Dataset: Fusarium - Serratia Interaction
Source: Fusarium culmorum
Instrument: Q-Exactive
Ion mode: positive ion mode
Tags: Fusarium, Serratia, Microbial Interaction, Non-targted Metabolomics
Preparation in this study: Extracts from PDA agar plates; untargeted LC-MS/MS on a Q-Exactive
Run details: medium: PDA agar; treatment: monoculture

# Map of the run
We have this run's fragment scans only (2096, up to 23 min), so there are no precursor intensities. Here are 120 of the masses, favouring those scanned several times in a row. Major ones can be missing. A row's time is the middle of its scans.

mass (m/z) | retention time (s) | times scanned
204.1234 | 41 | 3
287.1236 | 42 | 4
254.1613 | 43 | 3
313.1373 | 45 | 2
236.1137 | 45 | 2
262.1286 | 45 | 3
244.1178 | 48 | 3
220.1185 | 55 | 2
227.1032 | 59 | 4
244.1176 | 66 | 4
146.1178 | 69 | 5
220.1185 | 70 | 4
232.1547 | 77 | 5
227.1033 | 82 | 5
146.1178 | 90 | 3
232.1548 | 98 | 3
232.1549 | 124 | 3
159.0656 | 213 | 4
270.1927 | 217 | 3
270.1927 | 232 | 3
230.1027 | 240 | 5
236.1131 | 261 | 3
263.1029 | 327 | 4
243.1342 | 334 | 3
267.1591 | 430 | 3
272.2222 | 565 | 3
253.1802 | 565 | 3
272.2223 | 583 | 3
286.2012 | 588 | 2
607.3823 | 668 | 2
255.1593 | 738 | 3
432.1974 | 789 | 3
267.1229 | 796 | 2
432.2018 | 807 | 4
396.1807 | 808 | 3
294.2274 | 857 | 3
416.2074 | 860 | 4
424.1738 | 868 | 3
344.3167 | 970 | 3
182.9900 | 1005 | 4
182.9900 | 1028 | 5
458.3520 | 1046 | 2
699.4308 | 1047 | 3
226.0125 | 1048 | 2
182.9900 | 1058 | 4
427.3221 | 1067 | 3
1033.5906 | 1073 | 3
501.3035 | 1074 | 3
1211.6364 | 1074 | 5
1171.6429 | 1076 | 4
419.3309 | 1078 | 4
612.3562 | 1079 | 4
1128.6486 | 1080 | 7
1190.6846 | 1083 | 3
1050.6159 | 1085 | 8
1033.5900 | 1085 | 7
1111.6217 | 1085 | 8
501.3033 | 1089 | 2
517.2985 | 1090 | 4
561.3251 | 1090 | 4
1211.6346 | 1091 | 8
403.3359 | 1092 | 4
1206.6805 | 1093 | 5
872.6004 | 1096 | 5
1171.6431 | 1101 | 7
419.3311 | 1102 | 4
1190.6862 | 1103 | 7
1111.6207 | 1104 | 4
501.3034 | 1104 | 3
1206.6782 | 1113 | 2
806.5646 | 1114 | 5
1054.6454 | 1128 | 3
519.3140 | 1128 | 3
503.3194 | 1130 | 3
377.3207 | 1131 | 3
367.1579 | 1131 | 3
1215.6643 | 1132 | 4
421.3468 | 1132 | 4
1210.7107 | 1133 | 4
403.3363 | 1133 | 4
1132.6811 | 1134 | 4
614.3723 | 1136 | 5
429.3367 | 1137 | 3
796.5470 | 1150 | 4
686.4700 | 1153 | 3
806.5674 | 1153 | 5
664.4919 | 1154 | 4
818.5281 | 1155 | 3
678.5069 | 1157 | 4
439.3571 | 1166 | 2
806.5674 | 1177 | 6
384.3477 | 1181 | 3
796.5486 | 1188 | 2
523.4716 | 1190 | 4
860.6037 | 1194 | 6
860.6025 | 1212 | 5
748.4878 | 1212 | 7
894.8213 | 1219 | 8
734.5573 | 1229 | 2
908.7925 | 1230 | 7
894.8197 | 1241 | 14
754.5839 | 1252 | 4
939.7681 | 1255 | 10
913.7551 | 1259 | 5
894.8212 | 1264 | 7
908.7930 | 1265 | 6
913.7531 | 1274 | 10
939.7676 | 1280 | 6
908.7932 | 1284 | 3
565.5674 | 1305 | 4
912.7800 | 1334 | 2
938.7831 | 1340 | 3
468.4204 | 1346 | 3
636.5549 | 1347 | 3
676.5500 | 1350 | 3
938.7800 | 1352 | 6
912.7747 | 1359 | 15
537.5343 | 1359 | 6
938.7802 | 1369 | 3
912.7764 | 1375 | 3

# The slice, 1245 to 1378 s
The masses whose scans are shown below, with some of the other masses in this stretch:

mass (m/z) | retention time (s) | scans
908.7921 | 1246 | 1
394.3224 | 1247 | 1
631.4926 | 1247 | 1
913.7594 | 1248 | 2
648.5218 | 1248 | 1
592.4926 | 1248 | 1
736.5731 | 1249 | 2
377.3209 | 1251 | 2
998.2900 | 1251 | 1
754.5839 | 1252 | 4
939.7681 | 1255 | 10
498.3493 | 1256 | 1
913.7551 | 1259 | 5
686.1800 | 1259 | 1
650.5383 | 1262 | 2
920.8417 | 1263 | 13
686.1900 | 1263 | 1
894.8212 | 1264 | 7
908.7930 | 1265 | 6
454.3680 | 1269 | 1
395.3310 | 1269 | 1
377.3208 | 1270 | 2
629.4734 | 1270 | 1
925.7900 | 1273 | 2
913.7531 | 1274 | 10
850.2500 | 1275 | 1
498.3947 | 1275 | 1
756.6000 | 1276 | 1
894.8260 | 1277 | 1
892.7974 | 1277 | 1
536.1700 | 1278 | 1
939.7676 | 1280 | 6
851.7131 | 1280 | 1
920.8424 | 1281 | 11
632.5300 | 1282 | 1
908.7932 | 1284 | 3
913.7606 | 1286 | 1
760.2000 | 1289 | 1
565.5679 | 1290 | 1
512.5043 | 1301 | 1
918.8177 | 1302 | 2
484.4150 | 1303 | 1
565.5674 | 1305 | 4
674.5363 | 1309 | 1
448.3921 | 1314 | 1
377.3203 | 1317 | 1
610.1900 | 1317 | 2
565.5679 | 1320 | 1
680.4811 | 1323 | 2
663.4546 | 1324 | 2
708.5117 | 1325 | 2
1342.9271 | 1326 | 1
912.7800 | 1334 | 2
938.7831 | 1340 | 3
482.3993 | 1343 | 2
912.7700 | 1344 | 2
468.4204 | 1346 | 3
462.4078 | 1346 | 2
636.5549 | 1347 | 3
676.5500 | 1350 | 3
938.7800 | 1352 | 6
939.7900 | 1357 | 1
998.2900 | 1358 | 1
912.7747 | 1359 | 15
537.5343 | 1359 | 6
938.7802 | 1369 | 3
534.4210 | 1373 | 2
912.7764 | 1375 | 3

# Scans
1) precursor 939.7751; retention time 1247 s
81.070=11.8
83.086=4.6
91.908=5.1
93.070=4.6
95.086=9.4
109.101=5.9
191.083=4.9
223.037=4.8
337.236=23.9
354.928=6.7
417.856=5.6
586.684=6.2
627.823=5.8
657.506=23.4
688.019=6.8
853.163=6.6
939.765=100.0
By mass alone: 109.101 C8H13+, 95.086 C7H11+, 93.070 C7H9+, 83.086 C6H11+, 81.070 C6H9+.

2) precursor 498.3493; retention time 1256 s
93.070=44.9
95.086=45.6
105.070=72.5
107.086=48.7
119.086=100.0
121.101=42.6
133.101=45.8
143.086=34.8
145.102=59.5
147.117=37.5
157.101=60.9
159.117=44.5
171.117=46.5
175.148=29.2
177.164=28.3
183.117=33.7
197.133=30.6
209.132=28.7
By mass alone: 171.117 C13H15+, 159.117 C12H15+, 157.101 C12H13+, 147.117 C11H15+, 145.102 C11H13+, 143.086 C11H11+, 133.101 C10H13+, 121.101 C9H13+, 119.086 C9H11+, 107.086 C8H11+, 105.070 C8H9+, 95.086 C7H11+, 93.070 C7H9+.

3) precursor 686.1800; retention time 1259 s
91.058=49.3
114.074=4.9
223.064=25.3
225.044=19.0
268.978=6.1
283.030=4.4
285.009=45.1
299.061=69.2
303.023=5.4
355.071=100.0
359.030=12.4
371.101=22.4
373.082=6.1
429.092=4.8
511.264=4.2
Reads as siloxane background ion. Estimated probability 0.95.

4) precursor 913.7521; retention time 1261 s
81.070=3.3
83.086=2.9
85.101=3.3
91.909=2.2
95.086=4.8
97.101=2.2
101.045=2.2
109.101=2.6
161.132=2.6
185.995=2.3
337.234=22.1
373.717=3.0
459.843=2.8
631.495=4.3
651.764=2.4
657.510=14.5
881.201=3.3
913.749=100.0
Best ion formula, uncertain: C55H102NaO8+.
Peak formulas, by exact mass: m/z 81.070 C6H9+; m/z 83.086 C6H11+; m/z 85.101 C6H13+; m/z 95.086 C7H11+; m/z 97.101 C7H13+; m/z 109.101 C8H13+; m/z 161.132 C12H17+; m/z 337.234 C18H34NaO4+; m/z 631.495 C39H67O6+; m/z 913.749 C55H102NaO8+ (precursor)

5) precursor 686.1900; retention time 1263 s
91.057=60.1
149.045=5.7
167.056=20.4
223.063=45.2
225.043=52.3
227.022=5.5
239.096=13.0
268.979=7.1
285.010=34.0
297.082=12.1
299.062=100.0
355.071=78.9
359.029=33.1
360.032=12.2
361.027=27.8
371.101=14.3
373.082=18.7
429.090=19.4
Reads as siloxane background ion. Estimated probability 0.95.

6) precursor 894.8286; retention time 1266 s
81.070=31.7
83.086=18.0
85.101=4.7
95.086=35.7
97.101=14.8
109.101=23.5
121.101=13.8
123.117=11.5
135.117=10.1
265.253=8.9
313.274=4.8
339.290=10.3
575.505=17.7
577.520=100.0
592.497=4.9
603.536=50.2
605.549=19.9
By mass alone: 135.117 C10H15+, 123.117 C9H15+, 121.101 C9H13+, 109.101 C8H13+, 97.101 C7H13+, 95.086 C7H11+, 83.086 C6H11+, 81.070 C6H9+.

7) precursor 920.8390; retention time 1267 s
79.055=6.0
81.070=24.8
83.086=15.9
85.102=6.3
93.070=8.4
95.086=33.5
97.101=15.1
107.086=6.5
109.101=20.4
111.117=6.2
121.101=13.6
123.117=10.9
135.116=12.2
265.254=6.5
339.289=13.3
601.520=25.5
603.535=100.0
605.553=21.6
By mass alone: 135.116 C10H15+, 123.117 C9H15+, 121.101 C9H13+, 111.117 C8H15+, 109.101 C8H13+, 107.086 C8H11+, 97.101 C7H13+, 95.086 C7H11+, 93.070 C7H9+, 85.102 C6H13+, 83.086 C6H11+, 81.070 C6H9+, 79.055 C6H7+.

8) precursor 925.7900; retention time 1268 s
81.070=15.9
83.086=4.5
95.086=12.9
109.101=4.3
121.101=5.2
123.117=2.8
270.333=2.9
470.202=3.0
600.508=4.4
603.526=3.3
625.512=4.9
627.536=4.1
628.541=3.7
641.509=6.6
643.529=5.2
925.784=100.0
By mass alone: 123.117 C9H15+, 121.101 C9H13+, 109.101 C8H13+, 95.086 C7H11+, 83.086 C6H11+, 81.070 C6H9+.

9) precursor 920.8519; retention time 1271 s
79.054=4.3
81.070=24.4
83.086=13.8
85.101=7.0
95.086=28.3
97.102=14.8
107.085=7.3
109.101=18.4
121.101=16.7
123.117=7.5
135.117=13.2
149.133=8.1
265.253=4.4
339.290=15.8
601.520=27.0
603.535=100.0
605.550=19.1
By mass alone: 149.133 C11H17+, 135.117 C10H15+, 123.117 C9H15+, 121.101 C9H13+, 109.101 C8H13+, 107.085 C8H11+, 97.102 C7H13+, 95.086 C7H11+, 85.101 C6H13+, 83.086 C6H11+, 81.070 C6H9+.

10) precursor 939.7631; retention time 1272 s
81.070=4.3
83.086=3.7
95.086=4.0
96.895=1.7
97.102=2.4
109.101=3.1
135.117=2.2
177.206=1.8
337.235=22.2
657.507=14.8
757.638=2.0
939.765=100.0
Best ion formula, uncertain: C57H104NaO8+.
Peak formulas, by exact mass: m/z 81.070 C6H9+; m/z 83.086 C6H11+; m/z 95.086 C7H11+; m/z 97.102 C7H13+; m/z 109.101 C8H13+; m/z 135.117 C10H15+; m/z 337.235 C18H34NaO4+; m/z 757.638 C48H85O6+; m/z 939.765 C57H104NaO8+ (precursor)

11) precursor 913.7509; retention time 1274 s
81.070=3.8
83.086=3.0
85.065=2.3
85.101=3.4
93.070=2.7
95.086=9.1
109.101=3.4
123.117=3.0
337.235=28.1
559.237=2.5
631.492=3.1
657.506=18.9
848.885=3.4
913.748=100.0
Best ion formula, uncertain: C55H102NaO8+.
Peak formulas, by exact mass: m/z 81.070 C6H9+; m/z 83.086 C6H11+; m/z 85.065 C5H9O+; m/z 85.101 C6H13+; m/z 93.070 C7H9+; m/z 95.086 C7H11+; m/z 109.101 C8H13+; m/z 123.117 C9H15+; m/z 337.235 C18H34NaO4+; m/z 657.506 C39H70NaO6+; m/z 913.748 C55H102NaO8+ (precursor)

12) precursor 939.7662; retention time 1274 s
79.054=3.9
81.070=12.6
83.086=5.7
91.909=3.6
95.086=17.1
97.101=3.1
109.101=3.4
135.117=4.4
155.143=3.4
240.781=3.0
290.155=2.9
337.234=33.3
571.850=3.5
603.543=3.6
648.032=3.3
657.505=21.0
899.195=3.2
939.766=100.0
Best ion formula, uncertain: C57H104NaO8+.
Peak formulas, by exact mass: m/z 79.054 C6H7+; m/z 81.070 C6H9+; m/z 83.086 C6H11+; m/z 95.086 C7H11+; m/z 97.101 C7H13+; m/z 109.101 C8H13+; m/z 135.117 C10H15+; m/z 155.143 C10H19O+; m/z 337.234 C18H34NaO4+; m/z 657.505 C39H70NaO6+; m/z 939.766 C57H104NaO8+ (precursor)

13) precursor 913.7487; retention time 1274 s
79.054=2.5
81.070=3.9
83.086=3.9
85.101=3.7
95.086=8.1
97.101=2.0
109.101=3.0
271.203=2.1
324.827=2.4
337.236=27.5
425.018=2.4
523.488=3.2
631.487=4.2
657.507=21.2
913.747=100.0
Best ion formula, uncertain: C55H102NaO8+.
Peak formulas, by exact mass: m/z 79.054 C6H7+; m/z 81.070 C6H9+; m/z 83.086 C6H11+; m/z 85.101 C6H13+; m/z 95.086 C7H11+; m/z 97.101 C7H13+; m/z 109.101 C8H13+; m/z 271.203 C17H28NaO+; m/z 657.507 C39H70NaO6+; m/z 913.747 C55H102NaO8+ (precursor)

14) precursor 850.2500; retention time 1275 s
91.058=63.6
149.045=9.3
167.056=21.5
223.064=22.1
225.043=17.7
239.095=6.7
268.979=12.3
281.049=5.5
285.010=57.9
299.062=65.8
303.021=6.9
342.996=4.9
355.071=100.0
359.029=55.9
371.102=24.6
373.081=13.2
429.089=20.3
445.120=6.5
Reads as siloxane background ion. Estimated probability 0.95.

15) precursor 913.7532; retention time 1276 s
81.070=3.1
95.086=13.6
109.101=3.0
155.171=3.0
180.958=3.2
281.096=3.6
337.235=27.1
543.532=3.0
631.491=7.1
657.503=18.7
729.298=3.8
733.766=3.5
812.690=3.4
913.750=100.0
Best ion formula, uncertain: C55H102NaO8+.
Peak formulas, by exact mass: m/z 81.070 C6H9+; m/z 95.086 C7H11+; m/z 109.101 C8H13+; m/z 337.235 C18H34NaO4+; m/z 631.491 C37H68NaO6+; m/z 913.750 C55H102NaO8+ (precursor)

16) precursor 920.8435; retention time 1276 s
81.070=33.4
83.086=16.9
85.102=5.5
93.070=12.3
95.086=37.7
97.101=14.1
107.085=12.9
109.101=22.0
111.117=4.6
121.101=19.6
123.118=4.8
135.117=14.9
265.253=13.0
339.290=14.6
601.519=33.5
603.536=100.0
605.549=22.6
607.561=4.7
By mass alone: 135.117 C10H15+, 121.101 C9H13+, 109.101 C8H13+, 107.085 C8H11+, 97.101 C7H13+, 95.086 C7H11+, 93.070 C7H9+, 85.102 C6H13+, 83.086 C6H11+, 81.070 C6H9+.

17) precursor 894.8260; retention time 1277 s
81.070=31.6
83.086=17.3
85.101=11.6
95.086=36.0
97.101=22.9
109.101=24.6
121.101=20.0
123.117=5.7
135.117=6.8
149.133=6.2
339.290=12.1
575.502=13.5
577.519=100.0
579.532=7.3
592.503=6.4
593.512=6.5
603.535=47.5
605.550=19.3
By mass alone: 149.133 C11H17+, 135.117 C10H15+, 123.117 C9H15+, 121.101 C9H13+, 109.101 C8H13+, 97.101 C7H13+, 95.086 C7H11+, 85.101 C6H13+, 83.086 C6H11+, 81.070 C6H9+.

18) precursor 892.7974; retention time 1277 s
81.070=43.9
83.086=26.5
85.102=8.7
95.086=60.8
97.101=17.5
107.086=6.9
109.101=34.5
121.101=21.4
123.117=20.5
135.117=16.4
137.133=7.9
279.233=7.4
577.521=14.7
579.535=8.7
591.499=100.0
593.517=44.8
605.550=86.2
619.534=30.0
Best ion formula, uncertain: C55H106NO7+.
Peak formulas, by exact mass: m/z 81.070 C6H9+; m/z 83.086 C6H11+; m/z 85.102 C6H13+; m/z 95.086 C7H11+; m/z 97.101 C7H13+; m/z 107.086 C8H11+; m/z 109.101 C8H13+; m/z 121.101 C9H13+; m/z 123.117 C9H15+; m/z 135.117 C10H15+; m/z 137.133 C10H17+; m/z 279.233 C18H31O2+; m/z 577.521 C37H69O4+; m/z 579.535 C37H71O4+; m/z 591.499 C37H67O5+; m/z 593.517 C37H69O5+; m/z 605.550 C39H73O4+

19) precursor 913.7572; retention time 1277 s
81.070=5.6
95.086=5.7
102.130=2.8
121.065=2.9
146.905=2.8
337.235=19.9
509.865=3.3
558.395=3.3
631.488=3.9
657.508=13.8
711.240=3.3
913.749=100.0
By mass alone: 121.065 C8H9O+, 95.086 C7H11+, 81.070 C6H9+.

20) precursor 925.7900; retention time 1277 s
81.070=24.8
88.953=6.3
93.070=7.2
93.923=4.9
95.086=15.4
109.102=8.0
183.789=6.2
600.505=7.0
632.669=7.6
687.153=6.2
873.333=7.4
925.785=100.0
By mass alone: 109.102 C8H13+, 95.086 C7H11+, 93.070 C7H9+, 81.070 C6H9+.

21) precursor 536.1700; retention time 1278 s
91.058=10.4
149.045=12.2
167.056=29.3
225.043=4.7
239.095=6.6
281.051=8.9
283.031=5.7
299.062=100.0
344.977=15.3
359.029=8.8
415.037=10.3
Reads as siloxane background ion. Estimated probability 0.95.

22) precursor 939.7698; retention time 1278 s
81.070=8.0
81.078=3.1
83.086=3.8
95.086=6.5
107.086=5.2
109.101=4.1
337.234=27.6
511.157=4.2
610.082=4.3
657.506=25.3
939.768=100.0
Best ion formula, uncertain: C57H104NaO8+.
Peak formulas, by exact mass: m/z 81.070 C6H9+; m/z 83.086 C6H11+; m/z 95.086 C7H11+; m/z 107.086 C8H11+; m/z 109.101 C8H13+; m/z 337.234 C18H34NaO4+; m/z 657.506 C39H70NaO6+; m/z 939.768 C57H104NaO8+ (precursor)

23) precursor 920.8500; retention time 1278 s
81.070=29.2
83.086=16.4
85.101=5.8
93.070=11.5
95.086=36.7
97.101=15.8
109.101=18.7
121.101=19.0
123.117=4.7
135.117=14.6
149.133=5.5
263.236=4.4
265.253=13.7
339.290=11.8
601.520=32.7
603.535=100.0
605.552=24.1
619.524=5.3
By mass alone: 149.133 C11H17+, 135.117 C10H15+, 121.101 C9H13+, 109.101 C8H13+, 97.101 C7H13+, 95.086 C7H11+, 93.070 C7H9+, 85.101 C6H13+, 83.086 C6H11+, 81.070 C6H9+.

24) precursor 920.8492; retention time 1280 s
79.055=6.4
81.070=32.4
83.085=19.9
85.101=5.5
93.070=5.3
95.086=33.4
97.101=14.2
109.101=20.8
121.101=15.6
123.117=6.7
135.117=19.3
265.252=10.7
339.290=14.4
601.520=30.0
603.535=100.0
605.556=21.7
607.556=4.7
By mass alone: 135.117 C10H15+, 123.117 C9H15+, 121.101 C9H13+, 109.101 C8H13+, 97.101 C7H13+, 95.086 C7H11+, 93.070 C7H9+, 85.101 C6H13+, 83.085 C6H11+, 81.070 C6H9+, 79.055 C6H7+.

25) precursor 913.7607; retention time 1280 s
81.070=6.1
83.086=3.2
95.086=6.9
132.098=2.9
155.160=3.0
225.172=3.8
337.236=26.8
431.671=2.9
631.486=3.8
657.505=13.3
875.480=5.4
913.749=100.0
By mass alone: 95.086 C7H11+, 83.086 C6H11+, 81.070 C6H9+.

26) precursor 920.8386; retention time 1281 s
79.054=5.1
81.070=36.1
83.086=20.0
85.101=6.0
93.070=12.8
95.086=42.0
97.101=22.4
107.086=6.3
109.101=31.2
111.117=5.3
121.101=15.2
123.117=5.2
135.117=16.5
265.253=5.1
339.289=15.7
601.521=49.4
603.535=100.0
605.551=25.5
By mass alone: 135.117 C10H15+, 123.117 C9H15+, 121.101 C9H13+, 111.117 C8H15+, 109.101 C8H13+, 107.086 C8H11+, 97.101 C7H13+, 95.086 C7H11+, 93.070 C7H9+, 85.101 C6H13+, 83.086 C6H11+, 81.070 C6H9+, 79.054 C6H7+.

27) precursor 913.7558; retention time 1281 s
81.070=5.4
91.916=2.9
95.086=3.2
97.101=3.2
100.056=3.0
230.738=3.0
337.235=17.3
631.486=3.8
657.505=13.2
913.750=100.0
By mass alone: 97.101 C7H13+, 95.086 C7H11+, 81.070 C6H9+.

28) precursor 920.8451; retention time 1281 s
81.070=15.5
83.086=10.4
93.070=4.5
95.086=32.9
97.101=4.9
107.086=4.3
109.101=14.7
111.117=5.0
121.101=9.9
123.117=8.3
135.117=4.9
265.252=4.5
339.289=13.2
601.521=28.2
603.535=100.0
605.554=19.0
By mass alone: 123.117 C9H15+, 121.101 C9H13+, 111.117 C8H15+, 109.101 C8H13+, 95.086 C7H11+, 83.086 C6H11+, 81.070 C6H9+.

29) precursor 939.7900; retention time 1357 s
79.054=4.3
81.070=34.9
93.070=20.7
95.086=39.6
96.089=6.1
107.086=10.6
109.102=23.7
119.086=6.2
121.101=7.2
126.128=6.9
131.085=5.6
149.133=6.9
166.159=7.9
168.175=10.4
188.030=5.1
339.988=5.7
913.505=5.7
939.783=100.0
By mass alone: 168.175 C11H22N+, 166.159 C11H20N+, 149.133 C11H17+, 131.085 C10H11+, 126.128 C8H16N+, 121.101 C9H13+, 119.086 C9H11+, 109.102 C8H13+, 107.086 C8H11+, 95.086 C7H11+, 93.070 C7H9+, 81.070 C6H9+, 79.054 C6H7+.

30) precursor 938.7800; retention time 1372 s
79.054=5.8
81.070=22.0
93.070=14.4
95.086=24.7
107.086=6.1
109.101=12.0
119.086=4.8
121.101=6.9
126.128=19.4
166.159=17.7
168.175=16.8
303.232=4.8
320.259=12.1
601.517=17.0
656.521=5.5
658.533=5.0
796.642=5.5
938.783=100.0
Best ion formula, uncertain: C59H104NO7+. Estimated probability 0.56.
Peak formulas, by exact mass: m/z 79.054 C6H7+; m/z 81.070 C6H9+; m/z 93.070 C7H9+; m/z 95.086 C7H11+; m/z 107.086 C8H11+; m/z 109.101 C8H13+; m/z 119.086 C9H11+; m/z 121.101 C9H13+; m/z 126.128 C8H16N+; m/z 166.159 C11H20N+; m/z 168.175 C11H22N+; m/z 303.232 C20H31O2+; m/z 320.259 C20H34NO2+; m/z 601.517 C39H69O4+; m/z 796.642 C50H86NO6+; m/z 938.783 C59H104NO7+ (precursor)

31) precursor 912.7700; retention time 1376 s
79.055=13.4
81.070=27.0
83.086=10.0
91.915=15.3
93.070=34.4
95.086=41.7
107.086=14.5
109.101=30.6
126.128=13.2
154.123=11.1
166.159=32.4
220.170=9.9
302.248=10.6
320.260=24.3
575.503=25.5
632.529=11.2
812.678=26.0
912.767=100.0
By mass alone: 166.159 C11H20N+, 154.123 C9H16NO+, 126.128 C8H16N+, 109.101 C8H13+, 107.086 C8H11+, 95.086 C7H11+, 93.070 C7H9+, 83.086 C6H11+, 81.070 C6H9+, 79.055 C6H7+.

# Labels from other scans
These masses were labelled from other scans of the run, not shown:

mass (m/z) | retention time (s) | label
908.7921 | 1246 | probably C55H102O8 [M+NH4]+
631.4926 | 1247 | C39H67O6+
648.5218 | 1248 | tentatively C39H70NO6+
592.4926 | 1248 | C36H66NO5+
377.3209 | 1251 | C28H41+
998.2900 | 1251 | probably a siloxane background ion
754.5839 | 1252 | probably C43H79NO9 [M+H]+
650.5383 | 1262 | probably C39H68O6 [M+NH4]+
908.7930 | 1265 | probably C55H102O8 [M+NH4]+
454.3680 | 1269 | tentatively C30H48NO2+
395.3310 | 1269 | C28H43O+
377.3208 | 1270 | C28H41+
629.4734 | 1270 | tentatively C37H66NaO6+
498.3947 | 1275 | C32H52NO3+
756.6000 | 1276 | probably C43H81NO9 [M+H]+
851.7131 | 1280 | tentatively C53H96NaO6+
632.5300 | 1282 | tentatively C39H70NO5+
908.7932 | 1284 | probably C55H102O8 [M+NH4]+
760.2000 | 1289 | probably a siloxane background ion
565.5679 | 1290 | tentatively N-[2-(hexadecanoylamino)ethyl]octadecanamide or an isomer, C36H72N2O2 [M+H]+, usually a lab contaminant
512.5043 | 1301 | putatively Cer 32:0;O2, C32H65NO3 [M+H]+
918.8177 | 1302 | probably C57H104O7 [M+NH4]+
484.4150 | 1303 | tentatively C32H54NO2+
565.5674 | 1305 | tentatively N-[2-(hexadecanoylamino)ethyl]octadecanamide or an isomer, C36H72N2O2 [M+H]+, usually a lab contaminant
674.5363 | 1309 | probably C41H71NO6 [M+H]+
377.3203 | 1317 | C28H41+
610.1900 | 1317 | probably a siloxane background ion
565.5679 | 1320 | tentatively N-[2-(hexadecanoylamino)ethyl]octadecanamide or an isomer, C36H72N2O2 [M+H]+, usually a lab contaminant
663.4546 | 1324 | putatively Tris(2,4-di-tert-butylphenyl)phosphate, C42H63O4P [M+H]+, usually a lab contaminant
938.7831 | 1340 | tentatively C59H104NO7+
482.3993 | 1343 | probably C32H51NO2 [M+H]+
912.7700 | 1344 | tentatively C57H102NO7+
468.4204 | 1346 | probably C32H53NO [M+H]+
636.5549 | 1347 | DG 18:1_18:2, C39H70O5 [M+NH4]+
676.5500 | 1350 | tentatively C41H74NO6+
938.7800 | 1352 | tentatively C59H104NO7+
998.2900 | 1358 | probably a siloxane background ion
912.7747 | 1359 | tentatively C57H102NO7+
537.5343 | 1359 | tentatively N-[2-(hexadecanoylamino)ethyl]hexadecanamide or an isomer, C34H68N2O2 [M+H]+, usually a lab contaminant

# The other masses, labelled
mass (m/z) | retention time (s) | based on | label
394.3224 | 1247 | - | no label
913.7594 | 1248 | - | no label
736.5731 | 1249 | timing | probably [M+H-H2O]+ of the molecule that gives 754.5839 (C43H79NO9)
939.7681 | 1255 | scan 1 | no label
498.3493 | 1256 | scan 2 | no label
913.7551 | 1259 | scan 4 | tentatively C55H102NaO8+
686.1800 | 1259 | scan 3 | probably a siloxane background ion
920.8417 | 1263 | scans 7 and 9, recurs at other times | no label (perhaps background, or a peak's tail)
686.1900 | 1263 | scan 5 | probably a siloxane background ion
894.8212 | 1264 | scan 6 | no label
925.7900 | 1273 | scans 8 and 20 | no label
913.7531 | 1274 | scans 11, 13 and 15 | tentatively C55H102NaO8+
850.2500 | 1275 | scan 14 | probably a siloxane background ion
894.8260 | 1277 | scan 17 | no label
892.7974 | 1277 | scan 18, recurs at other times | tentatively C55H106NO7+ (perhaps background, or a peak's tail)
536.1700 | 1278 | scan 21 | probably a siloxane background ion
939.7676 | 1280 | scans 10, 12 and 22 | tentatively C57H104NaO8+
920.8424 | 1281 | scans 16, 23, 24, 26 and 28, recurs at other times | no label (perhaps background, or a peak's tail)
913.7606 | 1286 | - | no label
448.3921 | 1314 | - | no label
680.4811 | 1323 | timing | probably [M+NH4]+ of the molecule that gives 663.4546 (putatively Tris(2,4-di-tert-butylphenyl)phosphate), usually a lab contaminant
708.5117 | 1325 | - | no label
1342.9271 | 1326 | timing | probably [2M+NH4]+ of the molecule that gives 663.4546 (putatively Tris(2,4-di-tert-butylphenyl)phosphate), usually a lab contaminant
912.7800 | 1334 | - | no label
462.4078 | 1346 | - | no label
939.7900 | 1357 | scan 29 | no label
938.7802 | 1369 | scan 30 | tentatively C59H104NO7+
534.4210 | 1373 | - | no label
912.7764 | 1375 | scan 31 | no label

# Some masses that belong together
- At 1252 s, 2 masses probably come from one molecule, C43H79NO9: 754.5839 [M+H]+ and 736.5731 [M+H-H2O]+.
- At 1324 s, 3 masses probably come from one molecule, putatively Tris(2,4-di-tert-butylphenyl)phosphate (C42H63O4P), usually a lab contaminant: 663.4546 [M+H]+, 680.4811 [M+NH4]+ and 1342.9271 [2M+NH4]+.